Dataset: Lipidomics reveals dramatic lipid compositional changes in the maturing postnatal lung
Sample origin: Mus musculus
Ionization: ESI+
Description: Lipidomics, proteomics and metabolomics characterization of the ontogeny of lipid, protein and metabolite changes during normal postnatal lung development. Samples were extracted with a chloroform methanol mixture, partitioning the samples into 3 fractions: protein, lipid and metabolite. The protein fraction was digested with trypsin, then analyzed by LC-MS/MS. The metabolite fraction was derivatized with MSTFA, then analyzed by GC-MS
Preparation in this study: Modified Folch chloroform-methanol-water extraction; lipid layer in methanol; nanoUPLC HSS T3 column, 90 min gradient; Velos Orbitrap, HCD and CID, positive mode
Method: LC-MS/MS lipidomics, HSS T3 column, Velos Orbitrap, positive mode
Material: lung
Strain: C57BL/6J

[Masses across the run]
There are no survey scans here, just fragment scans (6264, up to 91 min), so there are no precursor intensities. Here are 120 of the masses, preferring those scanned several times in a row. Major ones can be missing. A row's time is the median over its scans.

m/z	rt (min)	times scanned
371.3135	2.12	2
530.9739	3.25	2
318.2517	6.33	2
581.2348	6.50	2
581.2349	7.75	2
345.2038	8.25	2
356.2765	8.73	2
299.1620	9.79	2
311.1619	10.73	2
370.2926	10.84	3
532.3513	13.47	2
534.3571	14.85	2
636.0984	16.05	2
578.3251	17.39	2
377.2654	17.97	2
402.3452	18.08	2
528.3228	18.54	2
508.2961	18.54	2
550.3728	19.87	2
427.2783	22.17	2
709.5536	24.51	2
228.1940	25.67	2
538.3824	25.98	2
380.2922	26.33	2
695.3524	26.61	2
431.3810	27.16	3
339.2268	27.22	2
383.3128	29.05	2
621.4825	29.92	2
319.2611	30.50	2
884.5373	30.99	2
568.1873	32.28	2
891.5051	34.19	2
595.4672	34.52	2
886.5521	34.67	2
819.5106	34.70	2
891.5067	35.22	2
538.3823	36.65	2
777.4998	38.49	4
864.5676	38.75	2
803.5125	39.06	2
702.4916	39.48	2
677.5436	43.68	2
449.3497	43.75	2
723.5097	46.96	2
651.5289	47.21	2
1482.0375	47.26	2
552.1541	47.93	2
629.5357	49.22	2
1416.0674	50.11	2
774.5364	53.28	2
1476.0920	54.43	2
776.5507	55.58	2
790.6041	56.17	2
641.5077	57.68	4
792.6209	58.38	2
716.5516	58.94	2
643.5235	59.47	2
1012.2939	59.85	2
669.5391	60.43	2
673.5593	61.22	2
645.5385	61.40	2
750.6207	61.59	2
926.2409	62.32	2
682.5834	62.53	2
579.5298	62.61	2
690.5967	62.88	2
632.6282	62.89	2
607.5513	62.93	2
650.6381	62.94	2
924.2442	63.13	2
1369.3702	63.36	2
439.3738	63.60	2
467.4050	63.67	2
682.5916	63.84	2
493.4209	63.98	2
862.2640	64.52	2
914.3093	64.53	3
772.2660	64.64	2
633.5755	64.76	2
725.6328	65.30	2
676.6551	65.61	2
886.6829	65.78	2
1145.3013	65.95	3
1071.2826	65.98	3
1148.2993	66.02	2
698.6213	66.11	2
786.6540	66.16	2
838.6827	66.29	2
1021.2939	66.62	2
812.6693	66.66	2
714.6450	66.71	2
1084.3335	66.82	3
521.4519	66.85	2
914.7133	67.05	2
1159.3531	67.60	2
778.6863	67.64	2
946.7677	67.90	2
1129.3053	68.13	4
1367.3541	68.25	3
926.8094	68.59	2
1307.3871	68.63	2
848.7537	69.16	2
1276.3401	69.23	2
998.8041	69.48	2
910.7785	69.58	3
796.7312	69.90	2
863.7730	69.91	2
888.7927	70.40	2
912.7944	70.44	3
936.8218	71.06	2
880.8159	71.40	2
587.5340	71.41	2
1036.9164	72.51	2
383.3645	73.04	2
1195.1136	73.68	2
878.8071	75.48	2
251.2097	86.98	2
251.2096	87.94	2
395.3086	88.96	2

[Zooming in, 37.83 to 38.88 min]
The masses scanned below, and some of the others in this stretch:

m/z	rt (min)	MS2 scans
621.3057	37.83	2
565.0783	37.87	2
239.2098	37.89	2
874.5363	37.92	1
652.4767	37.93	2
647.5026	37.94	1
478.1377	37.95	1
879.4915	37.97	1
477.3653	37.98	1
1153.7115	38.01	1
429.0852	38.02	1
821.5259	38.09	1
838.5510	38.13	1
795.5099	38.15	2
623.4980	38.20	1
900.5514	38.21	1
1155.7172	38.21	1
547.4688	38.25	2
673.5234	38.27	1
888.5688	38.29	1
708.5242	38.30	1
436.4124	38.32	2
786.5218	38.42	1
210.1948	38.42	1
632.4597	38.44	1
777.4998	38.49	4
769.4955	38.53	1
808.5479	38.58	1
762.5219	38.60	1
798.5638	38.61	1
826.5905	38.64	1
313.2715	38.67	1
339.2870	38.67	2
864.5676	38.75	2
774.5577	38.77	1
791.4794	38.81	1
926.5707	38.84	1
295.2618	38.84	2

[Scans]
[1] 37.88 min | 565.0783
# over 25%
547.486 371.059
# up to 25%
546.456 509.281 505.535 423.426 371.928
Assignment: Tentatively dTDP-D-glucose, Cc1cn(C2CC(O)C(COP(=O)(O)OP(=O)(O)OC3OC(CO)C(O)C(O)C3O)O2)c(=O)[nH]c1=O or a related isomer (C16H26N2O16P2, [M+H]+). Confidence 0.56.

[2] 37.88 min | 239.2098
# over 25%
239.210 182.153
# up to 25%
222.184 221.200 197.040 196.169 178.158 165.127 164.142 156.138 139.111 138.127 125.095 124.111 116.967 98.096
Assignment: Likely formula C14H26N2O ([M+H]+, ion C14H27N2O+). Confidence 0.72.
Fragment ions: 239.210 precursor; 222.184 C14H24NO+ (loss of NH3); 221.200 C14H25N2+ (loss of H2O); 196.169 C12H22NO+ (loss of C2H5N); 182.153 C11H20NO+ (loss of C3H7N); 178.158 C12H20N+ (loss of C2H7NO); 164.142 C11H18N+ (loss of C3H9NO); 139.111 C9H15O+; 138.127 C9H16N+; 125.095 C8H13O+; 124.111 C8H14N+; 98.096 C6H12N+

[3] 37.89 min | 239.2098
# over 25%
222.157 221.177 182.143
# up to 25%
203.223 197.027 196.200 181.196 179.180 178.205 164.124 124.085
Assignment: The ion is C14H27N2O+. A better scan would help confirm this.

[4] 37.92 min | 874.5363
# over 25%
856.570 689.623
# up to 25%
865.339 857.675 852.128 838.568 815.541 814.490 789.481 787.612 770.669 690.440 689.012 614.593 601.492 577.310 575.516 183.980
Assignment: Tentative composition C45H81NO13P+. This ion alone may not settle the call. Some main peaks are unassigned, so the spectrum may be mixed.

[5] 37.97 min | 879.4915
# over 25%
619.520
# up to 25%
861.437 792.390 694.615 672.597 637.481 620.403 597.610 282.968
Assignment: Likely the lipid PI 36:5 (C45H77O13P, [M+Na]+). A better scan would help confirm this. Confidence 0.87.

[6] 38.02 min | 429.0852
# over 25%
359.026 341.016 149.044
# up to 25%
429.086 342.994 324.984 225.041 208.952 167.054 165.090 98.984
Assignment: Reads as siloxane background ion. Confidence 0.95.

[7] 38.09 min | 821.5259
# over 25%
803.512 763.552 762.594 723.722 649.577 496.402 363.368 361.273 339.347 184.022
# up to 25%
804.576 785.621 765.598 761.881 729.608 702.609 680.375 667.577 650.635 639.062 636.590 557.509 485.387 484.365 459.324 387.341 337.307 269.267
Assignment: Tentative composition C46H78O10P+. A better scan would help confirm this.

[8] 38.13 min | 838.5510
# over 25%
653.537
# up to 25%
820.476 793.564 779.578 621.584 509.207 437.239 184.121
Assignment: Likely the lipid PS 40:5 (C46H80NO10P, [M+H]+). Confidence 0.74.

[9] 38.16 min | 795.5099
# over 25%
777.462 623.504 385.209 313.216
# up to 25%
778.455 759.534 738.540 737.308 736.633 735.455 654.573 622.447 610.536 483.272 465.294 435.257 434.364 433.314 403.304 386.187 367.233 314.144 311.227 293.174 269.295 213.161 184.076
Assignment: The ion is C44H76O10P+. A better scan would help confirm this.

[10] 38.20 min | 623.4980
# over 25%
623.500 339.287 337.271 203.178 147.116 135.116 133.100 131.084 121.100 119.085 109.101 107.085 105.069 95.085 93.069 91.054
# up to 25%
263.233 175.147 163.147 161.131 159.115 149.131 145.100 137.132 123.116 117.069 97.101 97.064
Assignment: The ion is C41H67O4+. Confidence 0.93. Likely class: Glycerolipids.
Fragment ions: 623.500 precursor; 339.287 C21H39O3+; 337.271 C21H37O3+; 203.178 C15H23+; 175.147 C13H19+; 163.147 C12H19+; 161.131 C12H17+; 159.115 C12H15+; 149.131 C11H17+; 147.116 C11H15+; 145.100 C11H13+; 137.132 C10H17+; 135.116 C10H15+; 133.100 C10H13+; 131.084 C10H11+; 123.116 C9H15+; 121.100 C9H13+; 119.085 C9H11+; 117.069 C9H9+; 109.101 C8H13+; 107.085 C8H11+; 105.069 C8H9+; 97.101 C7H13+; 97.064 C6H9O+; 95.085 C7H11+; 93.069 C7H9+; 91.054 C7H7+

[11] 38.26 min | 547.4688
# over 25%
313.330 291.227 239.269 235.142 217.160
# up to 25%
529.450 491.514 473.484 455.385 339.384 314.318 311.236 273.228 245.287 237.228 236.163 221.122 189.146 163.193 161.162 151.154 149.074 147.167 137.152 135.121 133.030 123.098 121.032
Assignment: The ion is C35H63O4+. A better scan would help confirm this.

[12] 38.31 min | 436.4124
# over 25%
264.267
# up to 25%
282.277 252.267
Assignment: Lipid: Cer 28:1;O2 (C28H55NO3, [M+H-H2O]+).
Fragment ions: 282.277 C18H36NO+; 264.267 C18H34N+; 252.267 C17H34N+

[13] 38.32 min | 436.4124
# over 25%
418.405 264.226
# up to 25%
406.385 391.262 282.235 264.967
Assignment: Tentative composition C28H54NO2+. A better scan would help confirm this. Some main peaks are unassigned, so the spectrum may be mixed.

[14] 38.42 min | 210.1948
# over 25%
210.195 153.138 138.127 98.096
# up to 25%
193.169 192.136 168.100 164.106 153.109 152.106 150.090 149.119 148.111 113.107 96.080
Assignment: Likely formula C12H23N3 ([M+H]+, ion C12H24N3+). Confidence 0.85.
Fragment ions: 210.195 precursor; 193.169 C12H21N2+ (loss of NH3); 153.138 C9H17N2+ (loss of C3H7N); 149.119 C10H15N+•; 138.127 C9H16N+ (loss of C3H8N2); 113.107 C6H13N2+ (loss of C6H11N); 98.096 C6H12N+; 96.080 C6H10N+

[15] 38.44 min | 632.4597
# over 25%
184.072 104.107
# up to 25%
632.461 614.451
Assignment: Tentatively the lipid LPC 26:2 (C34H66NO7P, [M+H]+). Confidence 0.69.
Fragment ions: 632.461 precursor; 614.451 C34H65NO6P+ (loss of H2O); 184.072 C5H15NO4P+; 104.107 C5H14NO+

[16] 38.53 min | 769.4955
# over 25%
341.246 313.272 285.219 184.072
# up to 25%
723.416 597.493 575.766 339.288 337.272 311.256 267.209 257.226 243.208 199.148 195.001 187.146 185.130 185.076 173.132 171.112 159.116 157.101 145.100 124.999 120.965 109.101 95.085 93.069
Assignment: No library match. No confident formula. By mass alone: 173.132 C13H17+, 159.116 C12H15+, 157.101 C12H13+, 109.101 C8H13+, 95.085 C7H11+.

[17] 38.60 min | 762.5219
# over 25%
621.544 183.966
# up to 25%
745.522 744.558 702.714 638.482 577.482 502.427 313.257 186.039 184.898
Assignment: Tentative composition C40H77NO10P+. Some main peaks are unassigned, so the spectrum may be mixed.

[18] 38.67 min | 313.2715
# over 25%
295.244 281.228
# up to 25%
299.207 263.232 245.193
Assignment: The ion is C19H37O3+. A better scan would help confirm this. Some main peaks are unassigned, so the spectrum may be mixed.

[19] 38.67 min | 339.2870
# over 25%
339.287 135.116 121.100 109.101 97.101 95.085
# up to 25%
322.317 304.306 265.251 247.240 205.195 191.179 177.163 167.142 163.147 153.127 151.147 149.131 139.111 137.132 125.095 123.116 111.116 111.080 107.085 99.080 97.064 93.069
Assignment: The ion is C21H39O3+. Confidence 1.00.
Fragment ions: 339.287 precursor; 265.251 C18H33O+ (loss of C3H6O2); 247.240 C18H31+ (loss of C3H8O3); 205.195 C15H25+; 191.179 C14H23+; 177.163 C13H21+; 167.142 C11H19O+; 163.147 C12H19+; 153.127 C10H17O+; 151.147 C11H19+; 149.131 C11H17+; 139.111 C9H15O+; 137.132 C10H17+; 135.116 C10H15+; 125.095 C8H13O+; 123.116 C9H15+; 121.100 C9H13+; 111.116 C8H15+; 111.080 C7H11O+; 109.101 C8H13+; 107.085 C8H11+; 99.080 C6H11O+; 97.101 C7H13+; 97.064 C6H9O+; 95.085 C7H11+; 93.069 C7H9+

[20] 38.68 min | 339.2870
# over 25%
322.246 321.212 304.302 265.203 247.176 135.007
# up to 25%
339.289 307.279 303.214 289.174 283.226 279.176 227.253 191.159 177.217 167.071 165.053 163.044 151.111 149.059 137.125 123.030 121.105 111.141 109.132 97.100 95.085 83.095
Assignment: The ion is C21H39O3+. A better scan would help confirm this. Some main peaks are unassigned, so the spectrum may be mixed.

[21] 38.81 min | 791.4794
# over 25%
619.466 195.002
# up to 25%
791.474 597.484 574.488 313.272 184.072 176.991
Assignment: Likely formula C42H73O10P ([M+Na]+, ion C42H73NaO10P+). Confidence 0.97.
Fragment ions: 791.474 precursor; 313.272 C19H37O3+; 195.002 C3H9NaO6P+; 176.991 C3H7NaO5P+

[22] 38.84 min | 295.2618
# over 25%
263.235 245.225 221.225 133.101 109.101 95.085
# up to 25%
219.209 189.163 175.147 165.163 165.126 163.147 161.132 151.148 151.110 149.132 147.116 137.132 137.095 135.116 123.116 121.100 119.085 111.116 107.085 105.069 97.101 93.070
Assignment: The ion is C19H35O2+. Confidence 1.00.
Fragment ions: 263.235 C18H31O+ (loss of CH4O); 245.225 C18H29+; 221.225 C16H29+ (loss of C3H6O2); 219.209 C16H27+ (loss of C3H8O2); 165.163 C12H21+; 165.126 C11H17O+; 163.147 C12H19+; 161.132 C12H17+; 151.148 C11H19+; 151.110 C10H15O+; 149.132 C11H17+; 147.116 C11H15+; 137.132 C10H17+; 137.095 C9H13O+; 135.116 C10H15+; 133.101 C10H13+; 123.116 C9H15+; 121.100 C9H13+; 119.085 C9H11+; 111.116 C8H15+; 109.101 C8H13+; 107.085 C8H11+; 105.069 C8H9+; 97.101 C7H13+; 95.085 C7H11+; 93.070 C7H9+

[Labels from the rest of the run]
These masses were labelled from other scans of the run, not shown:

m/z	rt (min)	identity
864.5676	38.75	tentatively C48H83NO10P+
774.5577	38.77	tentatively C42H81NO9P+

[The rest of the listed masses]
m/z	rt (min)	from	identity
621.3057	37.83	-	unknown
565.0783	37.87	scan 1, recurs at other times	tentatively dTDP-D-glucose or an isomer, C16H26N2O16P2 [M+H]+ (perhaps background, or a peak's tail)
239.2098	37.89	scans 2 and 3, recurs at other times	probably C14H26N2O [M+H]+ (perhaps background, or a peak's tail)
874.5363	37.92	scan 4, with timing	probably [M+NH4]+ of the molecule that gives 879.4915 (likely PI 36:5)
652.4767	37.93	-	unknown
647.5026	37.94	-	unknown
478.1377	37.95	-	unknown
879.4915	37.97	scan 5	likely PI 36:5, C45H77O13P [M+Na]+
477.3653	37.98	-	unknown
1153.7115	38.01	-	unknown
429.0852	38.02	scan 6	probably a siloxane background ion
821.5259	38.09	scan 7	tentatively C46H78O10P+
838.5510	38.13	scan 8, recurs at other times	likely PS 40:5, C46H80NO10P [M+H]+ (perhaps background, or a peak's tail)
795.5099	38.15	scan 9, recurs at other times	probably C44H76O10P+ (perhaps background, or a peak's tail)
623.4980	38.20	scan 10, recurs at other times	C41H67O4+ (perhaps background, or a peak's tail)
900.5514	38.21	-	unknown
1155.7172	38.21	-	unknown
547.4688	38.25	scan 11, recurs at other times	probably C35H63O4+ (perhaps background, or a peak's tail)
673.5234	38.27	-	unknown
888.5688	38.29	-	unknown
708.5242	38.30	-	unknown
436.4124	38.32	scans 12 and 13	Cer 28:1;O2, C28H55NO3 [M+H-H2O]+
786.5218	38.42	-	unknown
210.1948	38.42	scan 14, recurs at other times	probably C12H23N3 [M+H]+ (perhaps background, or a peak's tail)
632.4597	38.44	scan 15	tentatively LPC 26:2, C34H66NO7P [M+H]+
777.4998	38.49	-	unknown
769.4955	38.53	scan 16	unknown
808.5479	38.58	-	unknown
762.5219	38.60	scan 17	tentatively C40H77NO10P+ (the spectrum may be mixed)
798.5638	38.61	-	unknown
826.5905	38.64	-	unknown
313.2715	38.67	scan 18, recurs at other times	probably C19H37O3+ (the spectrum may be mixed) (perhaps background, or a peak's tail)
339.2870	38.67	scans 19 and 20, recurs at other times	C21H39O3+ (perhaps background, or a peak's tail)
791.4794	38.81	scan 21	probably C42H73O10P [M+Na]+
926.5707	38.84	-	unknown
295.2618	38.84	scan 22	C19H35O2+

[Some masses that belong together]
- At 37.97 min, 2 masses probably come from one molecule, likely PI 36:5 (C45H77O13P): 879.4915 [M+Na]+ and 874.5363 [M+NH4]+.